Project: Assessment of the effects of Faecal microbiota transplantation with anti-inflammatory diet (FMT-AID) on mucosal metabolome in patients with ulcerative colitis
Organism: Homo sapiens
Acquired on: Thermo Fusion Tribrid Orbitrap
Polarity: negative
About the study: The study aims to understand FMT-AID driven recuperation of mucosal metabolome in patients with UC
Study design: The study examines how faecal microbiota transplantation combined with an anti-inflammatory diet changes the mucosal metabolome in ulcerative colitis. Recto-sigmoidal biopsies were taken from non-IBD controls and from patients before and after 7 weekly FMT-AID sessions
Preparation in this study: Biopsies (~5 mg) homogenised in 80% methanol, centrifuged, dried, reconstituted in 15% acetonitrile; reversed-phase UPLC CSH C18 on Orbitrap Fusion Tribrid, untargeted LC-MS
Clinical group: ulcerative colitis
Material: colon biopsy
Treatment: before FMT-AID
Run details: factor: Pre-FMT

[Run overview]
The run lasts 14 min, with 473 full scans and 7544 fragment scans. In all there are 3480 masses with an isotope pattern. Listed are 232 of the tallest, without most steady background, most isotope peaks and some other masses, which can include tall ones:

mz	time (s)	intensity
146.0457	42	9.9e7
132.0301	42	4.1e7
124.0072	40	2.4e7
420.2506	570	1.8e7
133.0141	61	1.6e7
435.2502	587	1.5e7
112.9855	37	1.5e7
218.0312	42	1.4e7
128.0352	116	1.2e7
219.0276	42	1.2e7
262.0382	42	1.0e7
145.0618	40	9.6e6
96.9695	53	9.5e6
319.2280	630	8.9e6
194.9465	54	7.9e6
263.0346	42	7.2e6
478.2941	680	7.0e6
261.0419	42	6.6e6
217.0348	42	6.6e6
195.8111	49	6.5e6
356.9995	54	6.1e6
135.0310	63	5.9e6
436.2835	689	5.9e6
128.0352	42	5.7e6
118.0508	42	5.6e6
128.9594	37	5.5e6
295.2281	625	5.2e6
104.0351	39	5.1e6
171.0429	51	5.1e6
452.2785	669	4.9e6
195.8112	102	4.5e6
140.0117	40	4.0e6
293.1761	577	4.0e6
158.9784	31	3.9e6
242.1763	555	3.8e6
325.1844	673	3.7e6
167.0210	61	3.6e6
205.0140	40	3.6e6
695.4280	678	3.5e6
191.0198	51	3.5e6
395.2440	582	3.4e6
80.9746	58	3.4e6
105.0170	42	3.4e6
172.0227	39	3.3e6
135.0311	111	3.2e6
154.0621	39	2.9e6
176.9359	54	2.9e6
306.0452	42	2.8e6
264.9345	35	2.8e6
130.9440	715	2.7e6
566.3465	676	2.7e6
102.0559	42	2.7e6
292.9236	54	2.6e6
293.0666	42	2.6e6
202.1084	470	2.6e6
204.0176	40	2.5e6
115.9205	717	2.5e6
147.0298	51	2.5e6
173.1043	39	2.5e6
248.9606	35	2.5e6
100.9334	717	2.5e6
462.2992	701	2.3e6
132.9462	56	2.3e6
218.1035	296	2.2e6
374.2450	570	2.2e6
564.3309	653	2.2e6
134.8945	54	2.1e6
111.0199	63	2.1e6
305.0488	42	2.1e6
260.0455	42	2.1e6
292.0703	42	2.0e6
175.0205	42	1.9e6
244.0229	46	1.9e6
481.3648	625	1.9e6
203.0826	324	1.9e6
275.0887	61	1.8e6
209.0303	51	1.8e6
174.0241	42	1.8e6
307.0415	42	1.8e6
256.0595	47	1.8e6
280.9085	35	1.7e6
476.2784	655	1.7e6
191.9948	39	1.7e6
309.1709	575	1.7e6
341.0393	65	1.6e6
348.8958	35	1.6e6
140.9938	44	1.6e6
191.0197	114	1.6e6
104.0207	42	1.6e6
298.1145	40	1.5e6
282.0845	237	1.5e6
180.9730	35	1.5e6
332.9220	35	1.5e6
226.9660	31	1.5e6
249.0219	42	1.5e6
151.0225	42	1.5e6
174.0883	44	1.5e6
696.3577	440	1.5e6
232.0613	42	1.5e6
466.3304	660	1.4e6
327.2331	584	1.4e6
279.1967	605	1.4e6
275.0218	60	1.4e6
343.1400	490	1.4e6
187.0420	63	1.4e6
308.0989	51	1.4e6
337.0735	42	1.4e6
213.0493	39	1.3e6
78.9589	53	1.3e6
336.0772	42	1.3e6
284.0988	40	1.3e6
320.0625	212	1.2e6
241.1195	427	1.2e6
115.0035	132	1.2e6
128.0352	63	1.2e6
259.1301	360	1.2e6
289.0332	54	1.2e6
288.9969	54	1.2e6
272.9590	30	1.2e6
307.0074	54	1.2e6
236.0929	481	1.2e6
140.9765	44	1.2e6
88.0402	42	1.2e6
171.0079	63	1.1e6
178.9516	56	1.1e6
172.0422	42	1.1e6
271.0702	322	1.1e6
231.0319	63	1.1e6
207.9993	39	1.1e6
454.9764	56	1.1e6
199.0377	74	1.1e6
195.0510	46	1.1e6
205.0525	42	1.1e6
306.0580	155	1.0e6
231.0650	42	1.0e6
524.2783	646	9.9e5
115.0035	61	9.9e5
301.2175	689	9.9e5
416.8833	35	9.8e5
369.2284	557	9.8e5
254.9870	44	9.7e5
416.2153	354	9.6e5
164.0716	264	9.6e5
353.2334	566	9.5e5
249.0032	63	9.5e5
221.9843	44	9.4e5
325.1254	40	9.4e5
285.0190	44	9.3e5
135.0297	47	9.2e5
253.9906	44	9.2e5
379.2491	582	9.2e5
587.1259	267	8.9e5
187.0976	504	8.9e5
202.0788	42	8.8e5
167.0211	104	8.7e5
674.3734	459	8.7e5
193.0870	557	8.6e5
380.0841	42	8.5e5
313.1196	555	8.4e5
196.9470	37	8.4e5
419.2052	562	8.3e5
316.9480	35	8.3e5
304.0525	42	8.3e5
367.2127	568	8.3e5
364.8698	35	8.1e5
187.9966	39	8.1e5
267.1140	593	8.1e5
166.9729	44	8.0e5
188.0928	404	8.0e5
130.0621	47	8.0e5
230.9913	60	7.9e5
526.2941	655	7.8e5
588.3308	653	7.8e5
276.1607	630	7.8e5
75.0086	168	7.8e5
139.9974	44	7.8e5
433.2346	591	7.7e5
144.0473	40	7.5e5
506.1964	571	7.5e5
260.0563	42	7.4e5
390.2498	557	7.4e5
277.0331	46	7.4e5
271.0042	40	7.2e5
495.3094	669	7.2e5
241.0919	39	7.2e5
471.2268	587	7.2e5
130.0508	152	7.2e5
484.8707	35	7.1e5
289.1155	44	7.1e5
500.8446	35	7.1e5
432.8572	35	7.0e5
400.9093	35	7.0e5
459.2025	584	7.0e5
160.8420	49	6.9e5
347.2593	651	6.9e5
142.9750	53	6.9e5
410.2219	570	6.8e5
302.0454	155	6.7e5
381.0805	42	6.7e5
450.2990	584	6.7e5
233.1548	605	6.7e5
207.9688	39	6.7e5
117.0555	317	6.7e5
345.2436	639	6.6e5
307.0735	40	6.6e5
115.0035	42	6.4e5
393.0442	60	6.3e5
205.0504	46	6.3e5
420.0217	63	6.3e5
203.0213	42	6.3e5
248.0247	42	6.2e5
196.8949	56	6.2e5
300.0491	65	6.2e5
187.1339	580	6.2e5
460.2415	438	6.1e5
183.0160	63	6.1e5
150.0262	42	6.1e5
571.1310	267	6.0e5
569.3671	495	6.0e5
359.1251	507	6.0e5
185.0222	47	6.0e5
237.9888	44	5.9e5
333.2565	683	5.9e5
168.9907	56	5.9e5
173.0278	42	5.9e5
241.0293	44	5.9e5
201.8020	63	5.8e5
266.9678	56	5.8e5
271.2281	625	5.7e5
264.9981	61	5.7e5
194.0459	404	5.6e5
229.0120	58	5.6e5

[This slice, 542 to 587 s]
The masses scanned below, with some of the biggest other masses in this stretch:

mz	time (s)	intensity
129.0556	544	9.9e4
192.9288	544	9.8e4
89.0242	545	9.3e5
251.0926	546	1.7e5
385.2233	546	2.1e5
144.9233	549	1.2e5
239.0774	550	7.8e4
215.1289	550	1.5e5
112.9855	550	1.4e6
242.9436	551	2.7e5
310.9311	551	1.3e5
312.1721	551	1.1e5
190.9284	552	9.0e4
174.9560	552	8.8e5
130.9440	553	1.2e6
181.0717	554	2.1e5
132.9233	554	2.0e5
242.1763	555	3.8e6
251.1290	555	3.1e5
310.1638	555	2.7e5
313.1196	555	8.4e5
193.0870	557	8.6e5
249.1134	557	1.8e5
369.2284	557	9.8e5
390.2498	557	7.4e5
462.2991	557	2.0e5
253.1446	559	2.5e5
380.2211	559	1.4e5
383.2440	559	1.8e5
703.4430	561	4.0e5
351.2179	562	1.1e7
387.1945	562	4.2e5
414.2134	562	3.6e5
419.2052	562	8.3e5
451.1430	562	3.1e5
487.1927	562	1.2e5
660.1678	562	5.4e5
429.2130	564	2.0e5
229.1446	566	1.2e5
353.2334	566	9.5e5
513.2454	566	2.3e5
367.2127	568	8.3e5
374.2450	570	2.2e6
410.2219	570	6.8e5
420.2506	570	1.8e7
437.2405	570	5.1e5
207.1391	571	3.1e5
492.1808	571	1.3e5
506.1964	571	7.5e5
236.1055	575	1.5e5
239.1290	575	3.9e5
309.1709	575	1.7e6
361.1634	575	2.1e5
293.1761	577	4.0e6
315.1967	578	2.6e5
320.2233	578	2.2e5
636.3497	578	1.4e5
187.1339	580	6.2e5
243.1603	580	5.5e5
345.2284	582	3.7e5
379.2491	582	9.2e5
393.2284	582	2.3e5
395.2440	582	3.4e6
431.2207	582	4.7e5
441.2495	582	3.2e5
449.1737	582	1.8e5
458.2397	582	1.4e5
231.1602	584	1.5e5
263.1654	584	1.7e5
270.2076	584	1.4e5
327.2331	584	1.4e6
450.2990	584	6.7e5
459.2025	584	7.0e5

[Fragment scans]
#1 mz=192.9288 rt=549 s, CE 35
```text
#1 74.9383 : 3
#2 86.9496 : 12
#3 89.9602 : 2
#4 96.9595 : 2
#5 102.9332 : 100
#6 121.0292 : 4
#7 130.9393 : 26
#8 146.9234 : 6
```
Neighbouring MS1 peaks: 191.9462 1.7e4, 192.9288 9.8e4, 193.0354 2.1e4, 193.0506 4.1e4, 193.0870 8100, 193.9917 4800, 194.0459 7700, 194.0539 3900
Likely inorganic or metal-containing ion.

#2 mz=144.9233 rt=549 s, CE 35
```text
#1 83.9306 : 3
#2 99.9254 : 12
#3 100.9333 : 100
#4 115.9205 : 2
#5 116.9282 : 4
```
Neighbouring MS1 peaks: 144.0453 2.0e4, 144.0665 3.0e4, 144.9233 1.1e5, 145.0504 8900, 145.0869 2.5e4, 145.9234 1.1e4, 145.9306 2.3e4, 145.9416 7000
Likely inorganic or metal-containing ion.

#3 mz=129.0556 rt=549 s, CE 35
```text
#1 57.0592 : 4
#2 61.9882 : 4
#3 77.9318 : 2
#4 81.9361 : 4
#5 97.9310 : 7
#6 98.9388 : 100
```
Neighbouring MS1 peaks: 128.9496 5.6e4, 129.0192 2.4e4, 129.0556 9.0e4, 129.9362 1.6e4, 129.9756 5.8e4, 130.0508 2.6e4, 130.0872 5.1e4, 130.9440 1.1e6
Tentative composition C6H9O3-. A better scan would help confirm this. Much of the strong signal is not assigned to this ion. The spectrum may be mixed.

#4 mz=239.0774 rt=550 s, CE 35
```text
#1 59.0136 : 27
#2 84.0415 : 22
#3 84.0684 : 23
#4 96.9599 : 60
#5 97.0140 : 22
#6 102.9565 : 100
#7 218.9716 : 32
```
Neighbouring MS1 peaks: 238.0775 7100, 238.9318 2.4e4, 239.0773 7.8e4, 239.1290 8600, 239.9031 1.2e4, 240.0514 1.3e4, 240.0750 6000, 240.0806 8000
Composition C8H15O8-; not identified further. A better scan would help confirm this. Much of the strong signal is not assigned to this ion.

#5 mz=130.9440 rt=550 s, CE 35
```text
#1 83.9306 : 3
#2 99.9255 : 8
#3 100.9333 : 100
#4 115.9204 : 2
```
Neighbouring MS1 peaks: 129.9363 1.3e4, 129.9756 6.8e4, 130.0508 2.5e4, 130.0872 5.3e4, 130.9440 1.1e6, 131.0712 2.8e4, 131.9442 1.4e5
Likely inorganic or metal-containing ion.

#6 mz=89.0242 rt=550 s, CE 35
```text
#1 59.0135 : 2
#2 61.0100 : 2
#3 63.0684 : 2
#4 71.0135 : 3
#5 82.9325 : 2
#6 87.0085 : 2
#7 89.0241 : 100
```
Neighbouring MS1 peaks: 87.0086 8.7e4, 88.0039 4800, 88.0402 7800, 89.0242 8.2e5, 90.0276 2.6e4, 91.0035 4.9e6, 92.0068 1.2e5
Likely formula C3H6O3 ([M-H]-, ion C3H5O3-).

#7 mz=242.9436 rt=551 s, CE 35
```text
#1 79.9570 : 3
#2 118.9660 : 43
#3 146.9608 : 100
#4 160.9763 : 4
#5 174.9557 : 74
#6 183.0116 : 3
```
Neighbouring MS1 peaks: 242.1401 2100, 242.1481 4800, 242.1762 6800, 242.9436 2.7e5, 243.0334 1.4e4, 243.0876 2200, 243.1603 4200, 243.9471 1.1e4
Likely inorganic or metal-containing ion. A better scan would help confirm this.

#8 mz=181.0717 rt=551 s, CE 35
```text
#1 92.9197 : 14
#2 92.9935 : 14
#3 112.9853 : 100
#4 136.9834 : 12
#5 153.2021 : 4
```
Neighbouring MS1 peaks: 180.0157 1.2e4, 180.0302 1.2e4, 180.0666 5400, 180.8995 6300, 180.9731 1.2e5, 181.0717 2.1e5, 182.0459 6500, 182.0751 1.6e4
Tentative composition C6H13O6-. Much of the strong signal is not assigned to this ion.

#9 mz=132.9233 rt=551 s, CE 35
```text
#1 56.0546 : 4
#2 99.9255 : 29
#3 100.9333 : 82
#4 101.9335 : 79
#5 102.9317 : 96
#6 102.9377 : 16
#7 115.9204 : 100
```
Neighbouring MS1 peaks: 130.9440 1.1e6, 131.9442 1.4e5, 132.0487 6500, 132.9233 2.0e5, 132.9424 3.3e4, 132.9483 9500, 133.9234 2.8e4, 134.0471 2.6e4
Likely inorganic or metal-containing ion.

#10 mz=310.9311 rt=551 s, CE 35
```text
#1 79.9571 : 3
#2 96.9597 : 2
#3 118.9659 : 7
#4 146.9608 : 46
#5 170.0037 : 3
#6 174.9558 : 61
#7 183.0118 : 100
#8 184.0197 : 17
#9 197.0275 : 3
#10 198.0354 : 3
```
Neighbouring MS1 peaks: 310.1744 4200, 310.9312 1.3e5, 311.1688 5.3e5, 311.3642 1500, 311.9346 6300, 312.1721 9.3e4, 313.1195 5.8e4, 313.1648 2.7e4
Likely inorganic or metal-containing ion. The spectrum may be mixed.

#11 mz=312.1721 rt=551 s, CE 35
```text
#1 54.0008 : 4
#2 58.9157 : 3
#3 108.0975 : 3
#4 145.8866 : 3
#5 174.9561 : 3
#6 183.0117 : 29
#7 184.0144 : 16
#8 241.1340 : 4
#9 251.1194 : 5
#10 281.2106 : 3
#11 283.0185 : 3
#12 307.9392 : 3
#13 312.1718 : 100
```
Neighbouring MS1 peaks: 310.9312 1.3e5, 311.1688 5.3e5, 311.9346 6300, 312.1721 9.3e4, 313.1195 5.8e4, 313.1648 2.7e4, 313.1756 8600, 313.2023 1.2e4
Composition C17H27O3S-; not identified further. The selected precursor is its M+1 isotope peak.

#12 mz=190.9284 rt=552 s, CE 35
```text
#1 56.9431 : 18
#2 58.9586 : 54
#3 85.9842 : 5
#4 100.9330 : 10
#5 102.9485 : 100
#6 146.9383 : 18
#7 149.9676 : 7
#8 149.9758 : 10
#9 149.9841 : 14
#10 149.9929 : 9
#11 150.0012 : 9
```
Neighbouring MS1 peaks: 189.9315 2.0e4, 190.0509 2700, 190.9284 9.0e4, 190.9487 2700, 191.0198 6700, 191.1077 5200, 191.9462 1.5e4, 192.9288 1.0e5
Likely inorganic or metal-containing ion.

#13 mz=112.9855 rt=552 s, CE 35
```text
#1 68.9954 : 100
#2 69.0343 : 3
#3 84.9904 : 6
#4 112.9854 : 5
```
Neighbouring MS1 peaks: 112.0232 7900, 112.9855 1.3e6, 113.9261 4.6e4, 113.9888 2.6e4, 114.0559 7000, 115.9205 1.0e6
[M-H]- of C2HF3O2, probably Trifluoroacetic acid, O=C(O)C(F)(F)F.
Assigned peaks:
  68.9954 = CF3- (CO2 lost)
  84.9904 = CF3O- (CO lost)
  112.9854 = C2F3O2- precursor
Candidates for C2HF3O2 [M-H]-, with the chance of each:
  Trifluoroacetic acid, O=C(O)C(F)(F)F 81%
  none of these 19%

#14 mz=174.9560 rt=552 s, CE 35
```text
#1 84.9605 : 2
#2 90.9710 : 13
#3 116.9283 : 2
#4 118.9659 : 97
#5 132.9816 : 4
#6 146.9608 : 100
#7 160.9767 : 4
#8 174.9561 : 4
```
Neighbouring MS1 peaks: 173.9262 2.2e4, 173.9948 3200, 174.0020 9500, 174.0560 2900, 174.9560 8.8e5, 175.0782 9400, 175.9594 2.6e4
Probably not a sample metabolite as such: calcium adduct ion, CaC3H3O6-.

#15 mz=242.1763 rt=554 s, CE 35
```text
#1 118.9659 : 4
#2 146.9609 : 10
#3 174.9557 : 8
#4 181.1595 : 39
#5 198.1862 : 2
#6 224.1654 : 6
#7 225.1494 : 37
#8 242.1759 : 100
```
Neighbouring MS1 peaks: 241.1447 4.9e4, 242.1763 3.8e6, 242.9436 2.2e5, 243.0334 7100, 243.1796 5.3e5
Composition C13H24NO3-; not identified further.
Assigned peaks:
  181.1595 = C12H21O- (CH3NO2 lost)
  198.1862 = C12H24NO- (CO2 lost)
  224.1654 = C13H22NO2- (H2O lost)
  225.1494 = C13H21O3- (NH3 lost)
  242.1759 = C13H24NO3- precursor

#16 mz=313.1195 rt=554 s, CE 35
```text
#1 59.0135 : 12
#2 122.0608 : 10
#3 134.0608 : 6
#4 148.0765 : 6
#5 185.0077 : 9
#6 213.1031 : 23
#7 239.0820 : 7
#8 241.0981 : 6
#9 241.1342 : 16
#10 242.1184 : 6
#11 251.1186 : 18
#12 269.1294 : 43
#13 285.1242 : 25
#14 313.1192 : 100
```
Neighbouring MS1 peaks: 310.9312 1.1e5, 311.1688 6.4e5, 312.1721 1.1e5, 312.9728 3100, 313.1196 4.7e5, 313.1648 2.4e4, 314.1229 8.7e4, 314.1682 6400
Composition C17H17N2O4-; not identified further.
Assigned peaks:
  59.0135 = C2H3O2-
  122.0608 = C7H8NO-
  134.0608 = C8H8NO-
  148.0765 = C9H10NO-
  213.1031 = C13H13N2O-
  239.0820 = C14H11N2O2- (C3H6O2 lost)
  241.0981 = C14H13N2O2- (C3H4O2 lost)
  241.1342 = C15H17N2O- (C2O3 lost)
  242.1184 = C15H16NO2- (C2HNO2 lost)
  251.1186 = C16H15N2O- (CH2O3 lost)
  269.1294 = C16H17N2O2- (CO2 lost)
  285.1242 = C16H17N2O3- (CO lost)
  313.1192 = C17H17N2O4- precursor

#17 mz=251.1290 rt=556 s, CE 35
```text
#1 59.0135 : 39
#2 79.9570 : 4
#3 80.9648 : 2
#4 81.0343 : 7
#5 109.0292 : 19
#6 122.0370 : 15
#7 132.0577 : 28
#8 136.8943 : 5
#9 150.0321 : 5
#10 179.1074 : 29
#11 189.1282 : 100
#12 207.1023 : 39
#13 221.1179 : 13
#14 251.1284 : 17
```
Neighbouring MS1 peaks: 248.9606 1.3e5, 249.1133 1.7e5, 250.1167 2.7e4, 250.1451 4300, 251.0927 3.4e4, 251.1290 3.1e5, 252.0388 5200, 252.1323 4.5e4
Composition C14H19O4-; not identified further.
Assigned peaks:
  59.0135 = C2H3O2-
  81.0343 = C5H5O-
  109.0292 = C6H5O2-
  122.0370 = C7H6O2-•
  132.0577 = C9H8O-•
  179.1074 = C11H15O2- (C3H4O2 lost)
  189.1282 = C13H17O- (CH2O3 lost)
  207.1023 = C12H15O3- (C2H4O lost)
  221.1179 = C13H17O3- (CH2O lost)
  251.1284 = C14H19O4- precursor

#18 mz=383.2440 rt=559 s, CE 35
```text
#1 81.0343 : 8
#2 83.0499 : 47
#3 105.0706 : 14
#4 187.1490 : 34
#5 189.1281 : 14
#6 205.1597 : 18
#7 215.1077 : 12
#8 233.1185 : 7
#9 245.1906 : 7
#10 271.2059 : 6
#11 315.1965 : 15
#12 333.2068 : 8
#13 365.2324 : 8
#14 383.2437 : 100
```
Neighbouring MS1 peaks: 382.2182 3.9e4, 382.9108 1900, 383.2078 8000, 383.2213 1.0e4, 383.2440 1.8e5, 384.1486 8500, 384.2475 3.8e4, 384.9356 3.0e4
Likely formula C21H36O6 ([M-H]-, ion C21H35O6-). Class: Fatty Acyls.
Assigned peaks:
  81.0343 = C5H5O-
  83.0499 = C5H7O-
  105.0706 = C8H9-
  187.1490 = C14H19-
  189.1281 = C13H17O-
  205.1597 = C14H21O-
  245.1906 = C17H25O-
  271.2059 = C19H27O-
  315.1965 = C20H27O3-
  333.2068 = C20H29O4-
  365.2324 = C21H33O5- (H2O lost)
  383.2437 = C21H35O6- precursor

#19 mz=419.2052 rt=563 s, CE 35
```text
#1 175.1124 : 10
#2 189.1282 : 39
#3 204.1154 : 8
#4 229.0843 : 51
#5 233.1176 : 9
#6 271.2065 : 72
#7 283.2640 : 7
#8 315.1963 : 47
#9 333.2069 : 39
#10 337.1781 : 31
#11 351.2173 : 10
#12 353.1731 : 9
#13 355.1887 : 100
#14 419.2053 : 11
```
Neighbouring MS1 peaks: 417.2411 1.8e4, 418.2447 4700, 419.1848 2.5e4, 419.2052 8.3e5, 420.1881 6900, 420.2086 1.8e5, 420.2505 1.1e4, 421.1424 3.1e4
Composition C21H32NaO7-; not identified further. This ion alone may not settle the call.
Assigned peaks:
  175.1124 = C12H15O-
  189.1282 = C13H17O-
  229.0843 = C12H14NaO3-
  233.1176 = C14H17O3-
  271.2065 = C19H27O-
  315.1963 = C20H27O3-
  333.2069 = C20H29O4- (CH3NaO3 lost)
  351.2173 = C20H31O5- (CHNaO2 lost)
  355.1887 = C20H28NaO4- (CH2O2 + H2O lost)
  419.2053 = C21H32NaO7- precursor

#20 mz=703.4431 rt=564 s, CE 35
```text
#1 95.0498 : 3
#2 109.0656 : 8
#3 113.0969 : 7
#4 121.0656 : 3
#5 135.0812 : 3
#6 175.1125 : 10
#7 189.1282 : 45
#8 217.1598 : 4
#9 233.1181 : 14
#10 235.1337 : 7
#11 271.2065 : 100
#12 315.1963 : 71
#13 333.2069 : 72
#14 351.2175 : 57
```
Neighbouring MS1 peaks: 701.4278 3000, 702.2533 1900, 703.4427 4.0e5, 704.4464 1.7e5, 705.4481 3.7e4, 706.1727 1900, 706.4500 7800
Composition C40H63O10-; not identified further. Class: Fatty Acyls.
Assigned peaks:
  109.0656 = C7H9O-
  113.0969 = C7H13O-
  175.1125 = C12H15O-
  189.1282 = C13H17O-
  233.1181 = C14H17O3-
  235.1337 = C14H19O3-
  271.2065 = C19H27O-
  315.1963 = C20H27O3-
  333.2069 = C20H29O4-
  351.2175 = C20H31O5-

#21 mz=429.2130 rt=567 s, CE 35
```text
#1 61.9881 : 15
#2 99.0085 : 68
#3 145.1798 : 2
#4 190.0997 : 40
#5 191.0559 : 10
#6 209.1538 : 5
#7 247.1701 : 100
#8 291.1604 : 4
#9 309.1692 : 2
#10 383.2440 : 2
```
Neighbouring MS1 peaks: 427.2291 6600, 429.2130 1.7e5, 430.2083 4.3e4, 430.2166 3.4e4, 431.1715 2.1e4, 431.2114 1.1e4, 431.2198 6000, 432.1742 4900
Tentative composition C21H33O9-.
Assigned peaks:
  99.0085 = C4H3O3-
  190.0997 = C12H14O2-•
  191.0559 = C7H11O6-
  209.1538 = C13H21O2-
  247.1701 = C16H23O2-
  291.1604 = C17H23O4-

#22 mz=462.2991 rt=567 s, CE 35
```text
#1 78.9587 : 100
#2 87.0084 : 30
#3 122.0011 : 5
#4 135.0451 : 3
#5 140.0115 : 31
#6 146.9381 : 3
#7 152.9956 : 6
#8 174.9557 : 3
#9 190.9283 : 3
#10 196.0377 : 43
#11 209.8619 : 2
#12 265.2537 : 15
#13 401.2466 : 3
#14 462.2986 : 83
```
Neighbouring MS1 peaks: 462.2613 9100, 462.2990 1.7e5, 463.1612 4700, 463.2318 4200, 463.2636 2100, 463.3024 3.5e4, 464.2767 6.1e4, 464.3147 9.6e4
Likely formula C23H46NO6P ([M-H]-, ion C23H45NO6P-).
Assigned peaks:
  78.9587 = O3P-
  87.0084 = C3H3O3-
  122.0011 = C2H5NO3P-
  140.0115 = C2H7NO4P-
  152.9956 = C3H6O5P-
  196.0377 = C5H11NO5P-
  265.2537 = C18H33O-
  462.2986 = C23H45NO6P- precursor

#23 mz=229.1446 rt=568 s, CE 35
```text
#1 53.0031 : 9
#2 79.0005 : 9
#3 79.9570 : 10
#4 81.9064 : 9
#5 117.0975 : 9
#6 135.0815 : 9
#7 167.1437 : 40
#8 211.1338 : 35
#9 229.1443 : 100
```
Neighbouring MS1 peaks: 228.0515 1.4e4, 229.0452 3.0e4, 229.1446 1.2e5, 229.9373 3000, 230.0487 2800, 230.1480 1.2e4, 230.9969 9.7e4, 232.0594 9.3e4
Composition C12H21O4-; not identified further. Class: Fatty Acyls.
Assigned peaks:
  53.0031 = C3HO-
  135.0815 = C9H11O-
  167.1437 = C11H19O- (CH2O3 lost)
  211.1338 = C12H19O3- (H2O lost)
  229.1443 = C12H21O4- precursor

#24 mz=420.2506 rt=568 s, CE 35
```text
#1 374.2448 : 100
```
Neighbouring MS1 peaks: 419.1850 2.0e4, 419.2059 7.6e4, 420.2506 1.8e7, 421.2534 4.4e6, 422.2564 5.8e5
Composition C22H34N3O5-; not identified further.
Assigned peaks:
  374.2448 = C21H32N3O3- (CH2O2 lost)

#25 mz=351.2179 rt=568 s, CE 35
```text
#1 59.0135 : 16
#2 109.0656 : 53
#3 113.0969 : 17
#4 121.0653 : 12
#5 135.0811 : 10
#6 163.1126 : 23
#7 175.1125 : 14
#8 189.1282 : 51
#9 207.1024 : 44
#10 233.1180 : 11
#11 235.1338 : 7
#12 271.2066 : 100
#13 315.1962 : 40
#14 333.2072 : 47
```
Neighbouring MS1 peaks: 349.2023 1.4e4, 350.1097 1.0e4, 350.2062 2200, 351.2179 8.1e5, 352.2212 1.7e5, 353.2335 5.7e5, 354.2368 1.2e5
Level 2: Prostaglandin E2 | C20H32O5 | [M-H]- | CCCCCC(O)C=CC1C(O)CC(=O)C1CC=CCCCC(=O)O Could also be prostaglandin h2 (CCCCCC(O)C=CC1C2CC(OO2)C1CC=CCCCC(=O)O).
Assigned peaks:
  59.0135 = C2H3O2-
  109.0656 = C7H9O-
  113.0969 = C7H13O-
  121.0653 = C8H9O-
  135.0811 = C9H11O-
  163.1126 = C11H15O-
  175.1125 = C12H15O-
  189.1282 = C13H17O-
  207.1024 = C12H15O3-
  233.1180 = C14H17O3-
  235.1338 = C14H19O3-
  271.2066 = C19H27O- (CH4O4 lost)
  315.1962 = C20H27O3- (2 H2O lost)
  333.2072 = C20H29O4- (H2O lost)

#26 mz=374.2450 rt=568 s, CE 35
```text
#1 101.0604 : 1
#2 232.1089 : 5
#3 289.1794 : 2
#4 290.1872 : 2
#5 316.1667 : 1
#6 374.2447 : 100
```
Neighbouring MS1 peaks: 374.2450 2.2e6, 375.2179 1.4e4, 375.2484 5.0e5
Elutes with scan 24, and the two masses fit one molecule, C21H33N3O3, as [M+HCOO]- there and [M-H]- here. That would make the ion C21H32N3O3-.
Assigned peaks:
  101.0604 = C5H9O2-
  232.1089 = C12H14N3O2-
  289.1794 = C18H25O3- (C3H7N3 lost)
  290.1872 = C16H24N3O2- (C5H8O lost)
  316.1667 = C17H22N3O3- (C4H10 lost)
  374.2447 = C21H32N3O3- precursor

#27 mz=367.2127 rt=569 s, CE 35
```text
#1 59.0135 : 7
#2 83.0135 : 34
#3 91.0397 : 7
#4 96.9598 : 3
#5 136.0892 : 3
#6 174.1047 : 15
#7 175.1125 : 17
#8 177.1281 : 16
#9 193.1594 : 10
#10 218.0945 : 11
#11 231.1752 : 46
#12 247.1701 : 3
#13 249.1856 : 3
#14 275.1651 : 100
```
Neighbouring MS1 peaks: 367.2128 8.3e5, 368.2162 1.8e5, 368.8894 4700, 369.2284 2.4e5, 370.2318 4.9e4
Likely formula C20H32O6 ([M-H]-, ion C20H31O6-).
Assigned peaks:
  59.0135 = C2H3O2-
  83.0135 = C4H3O2-
  91.0397 = C3H7O3-
  174.1047 = C12H14O-•
  175.1125 = C12H15O-
  177.1281 = C12H17O-
  193.1594 = C13H21O-
  218.0945 = C13H14O3-•
  231.1752 = C16H23O-
  275.1651 = C17H23O3- (C3H8O3 lost)

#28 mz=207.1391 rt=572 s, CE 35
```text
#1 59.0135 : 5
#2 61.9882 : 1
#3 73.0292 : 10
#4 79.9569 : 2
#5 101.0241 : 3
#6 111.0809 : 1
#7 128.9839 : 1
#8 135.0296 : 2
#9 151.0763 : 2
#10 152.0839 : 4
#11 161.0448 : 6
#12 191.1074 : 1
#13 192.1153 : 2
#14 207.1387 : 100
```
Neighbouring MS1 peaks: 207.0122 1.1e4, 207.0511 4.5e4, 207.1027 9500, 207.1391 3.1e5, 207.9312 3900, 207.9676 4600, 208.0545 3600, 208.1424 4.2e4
Composition C13H19O2-; not identified further.
Assigned peaks:
  59.0135 = C2H3O2-
  73.0292 = C3H5O2-
  111.0809 = C7H11O- (C6H8O lost)
  151.0763 = C9H11O2- (C4H8 lost)
  152.0839 = C9H12O2-•
  191.1074 = C12H15O2- (CH4 lost)
  192.1153 = C12H16O2-•
  207.1387 = C13H19O2- precursor

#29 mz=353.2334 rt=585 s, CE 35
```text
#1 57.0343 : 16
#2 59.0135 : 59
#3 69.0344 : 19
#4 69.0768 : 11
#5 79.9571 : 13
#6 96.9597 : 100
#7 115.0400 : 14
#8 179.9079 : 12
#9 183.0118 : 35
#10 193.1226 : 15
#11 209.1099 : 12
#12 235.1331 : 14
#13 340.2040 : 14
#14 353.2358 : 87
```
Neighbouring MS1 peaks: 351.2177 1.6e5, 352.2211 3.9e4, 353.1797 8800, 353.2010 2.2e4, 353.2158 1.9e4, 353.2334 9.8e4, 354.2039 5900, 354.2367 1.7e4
No formula scored well. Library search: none.

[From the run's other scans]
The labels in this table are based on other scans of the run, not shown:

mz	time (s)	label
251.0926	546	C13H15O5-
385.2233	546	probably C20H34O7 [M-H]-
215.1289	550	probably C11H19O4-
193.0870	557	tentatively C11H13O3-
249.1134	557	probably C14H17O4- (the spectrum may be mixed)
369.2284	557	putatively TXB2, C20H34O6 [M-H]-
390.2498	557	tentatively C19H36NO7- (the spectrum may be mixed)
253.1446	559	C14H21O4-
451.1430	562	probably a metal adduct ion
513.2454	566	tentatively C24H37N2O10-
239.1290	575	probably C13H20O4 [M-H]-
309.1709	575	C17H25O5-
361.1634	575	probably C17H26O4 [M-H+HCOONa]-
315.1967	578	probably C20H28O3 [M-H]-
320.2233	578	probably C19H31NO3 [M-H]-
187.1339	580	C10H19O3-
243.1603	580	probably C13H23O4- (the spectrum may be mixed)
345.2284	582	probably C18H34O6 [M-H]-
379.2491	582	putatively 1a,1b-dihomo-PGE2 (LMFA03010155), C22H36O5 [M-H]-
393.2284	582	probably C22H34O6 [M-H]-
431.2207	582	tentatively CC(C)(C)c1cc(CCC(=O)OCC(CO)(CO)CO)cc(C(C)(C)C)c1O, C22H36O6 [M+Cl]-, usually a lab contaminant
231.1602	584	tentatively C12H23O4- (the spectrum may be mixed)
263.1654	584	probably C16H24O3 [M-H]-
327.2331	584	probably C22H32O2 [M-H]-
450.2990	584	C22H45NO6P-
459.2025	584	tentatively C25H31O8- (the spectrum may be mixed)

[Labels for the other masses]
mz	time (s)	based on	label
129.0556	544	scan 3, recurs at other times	tentatively C6H9O3- (the spectrum may be mixed) (perhaps background, or a peak's tail)
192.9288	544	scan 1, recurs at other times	probably an inorganic or metal-containing ion (perhaps background, or a peak's tail)
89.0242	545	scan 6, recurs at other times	probably C3H6O3 [M-H]- (perhaps background, or a peak's tail)
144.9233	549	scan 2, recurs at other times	probably an inorganic or metal-containing ion (perhaps background, or a peak's tail)
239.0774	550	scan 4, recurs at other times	probably C8H15O8- (the spectrum may be mixed) (perhaps background, or a peak's tail)
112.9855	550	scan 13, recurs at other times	likely Trifluoroacetic acid, C2HF3O2 [M-H]-, usually a lab contaminant (perhaps background, or a peak's tail)
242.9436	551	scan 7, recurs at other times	probably an inorganic or metal-containing ion (perhaps background, or a peak's tail)
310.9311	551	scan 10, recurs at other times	probably an inorganic or metal-containing ion (perhaps background, or a peak's tail)
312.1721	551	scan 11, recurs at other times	perhaps an isotope peak of C17H27O3S- (perhaps background, or a peak's tail)
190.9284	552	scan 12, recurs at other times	probably an inorganic or metal-containing ion (perhaps background, or a peak's tail)
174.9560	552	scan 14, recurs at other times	probably a calcium adduct ion (perhaps background, or a peak's tail)
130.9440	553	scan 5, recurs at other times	probably an inorganic or metal-containing ion (perhaps background, or a peak's tail)
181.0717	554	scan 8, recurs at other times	tentatively C6H13O6- (the spectrum may be mixed) (perhaps background, or a peak's tail)
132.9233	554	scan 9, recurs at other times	probably an inorganic or metal-containing ion (perhaps background, or a peak's tail)
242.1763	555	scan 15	C13H24NO3-
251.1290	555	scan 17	C14H19O4-
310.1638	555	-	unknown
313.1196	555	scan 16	C17H17N2O4-
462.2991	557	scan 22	probably C23H46NO6P [M-H]-
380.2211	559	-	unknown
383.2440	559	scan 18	probably C21H36O6 [M-H]-
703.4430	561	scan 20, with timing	probably [2M-H]- of the molecule that gives 351.2179 (putatively Prostaglandin E2 or an isomer)
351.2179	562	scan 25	putatively Prostaglandin E2 or an isomer, C20H32O5 [M-H]-
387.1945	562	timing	probably [M+Cl]- of the molecule that gives 351.2179 (putatively Prostaglandin E2 or an isomer)
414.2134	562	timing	probably [M+NO3]- of the molecule that gives 351.2179 (putatively Prostaglandin E2 or an isomer)
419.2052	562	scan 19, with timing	probably [M-H+HCOONa]- of the molecule that gives 351.2179 (putatively Prostaglandin E2 or an isomer)
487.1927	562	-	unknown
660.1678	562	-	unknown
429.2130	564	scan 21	tentatively C21H33O9-
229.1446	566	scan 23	C12H21O4-
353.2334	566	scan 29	unknown
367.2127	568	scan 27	probably C20H32O6 [M-H]-
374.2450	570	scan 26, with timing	probably [M-H]- of the molecule that gives 420.2506 (C21H33N3O3)
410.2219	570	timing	probably [M+Cl]- of the molecule that gives 420.2506 (C21H33N3O3)
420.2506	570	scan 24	C22H34N3O5-, which with 374.2450, 410.2219 and 437.2405 fits [M+HCOO]- of C21H33N3O3
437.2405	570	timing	probably [M+NO3]- of the molecule that gives 420.2506 (C21H33N3O3)
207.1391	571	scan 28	C13H19O2-
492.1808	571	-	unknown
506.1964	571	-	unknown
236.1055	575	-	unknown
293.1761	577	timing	probably [M-H]- of the molecule that gives 361.1634 (C17H26O4)
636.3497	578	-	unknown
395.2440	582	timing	probably [M-H]- of the molecule that gives 431.2207 (C22H36O6), usually a lab contaminant
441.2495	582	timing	probably [M+HCOO]- of the molecule that gives 431.2207 (C22H36O6), usually a lab contaminant
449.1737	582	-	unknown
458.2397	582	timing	probably [M+NO3]- of the molecule that gives 431.2207 (C22H36O6), usually a lab contaminant
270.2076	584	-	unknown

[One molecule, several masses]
- At 562 s, 5 masses probably come from one molecule, putatively Prostaglandin E2 or an isomer (C20H32O5): 351.2179 [M-H]-, 387.1945 [M+Cl]-, 414.2134 [M+NO3]-, 419.2052 [M-H+HCOONa]- and 703.4430 [2M-H]-.
- At 570 s, 4 masses probably come from one molecule, C21H33N3O3: 420.2506 [M+HCOO]-, 374.2450 [M-H]-, 410.2219 [M+Cl]- and 437.2405 [M+NO3]-.
- At 575 s, 2 masses probably come from one molecule, C17H26O4: 361.1634 [M-H+HCOONa]- and 293.1761 [M-H]-.
- At 582 s, 4 masses probably come from one molecule, tentatively CC(C)(C)c1cc(CCC(=O)OCC(CO)(CO)CO)cc(C(C)(C)C)c1O (C22H36O6), usually a lab contaminant: 431.2207 [M+Cl]-, 395.2440 [M-H]-, 441.2495 [M+HCOO]- and 458.2397 [M+NO3]-.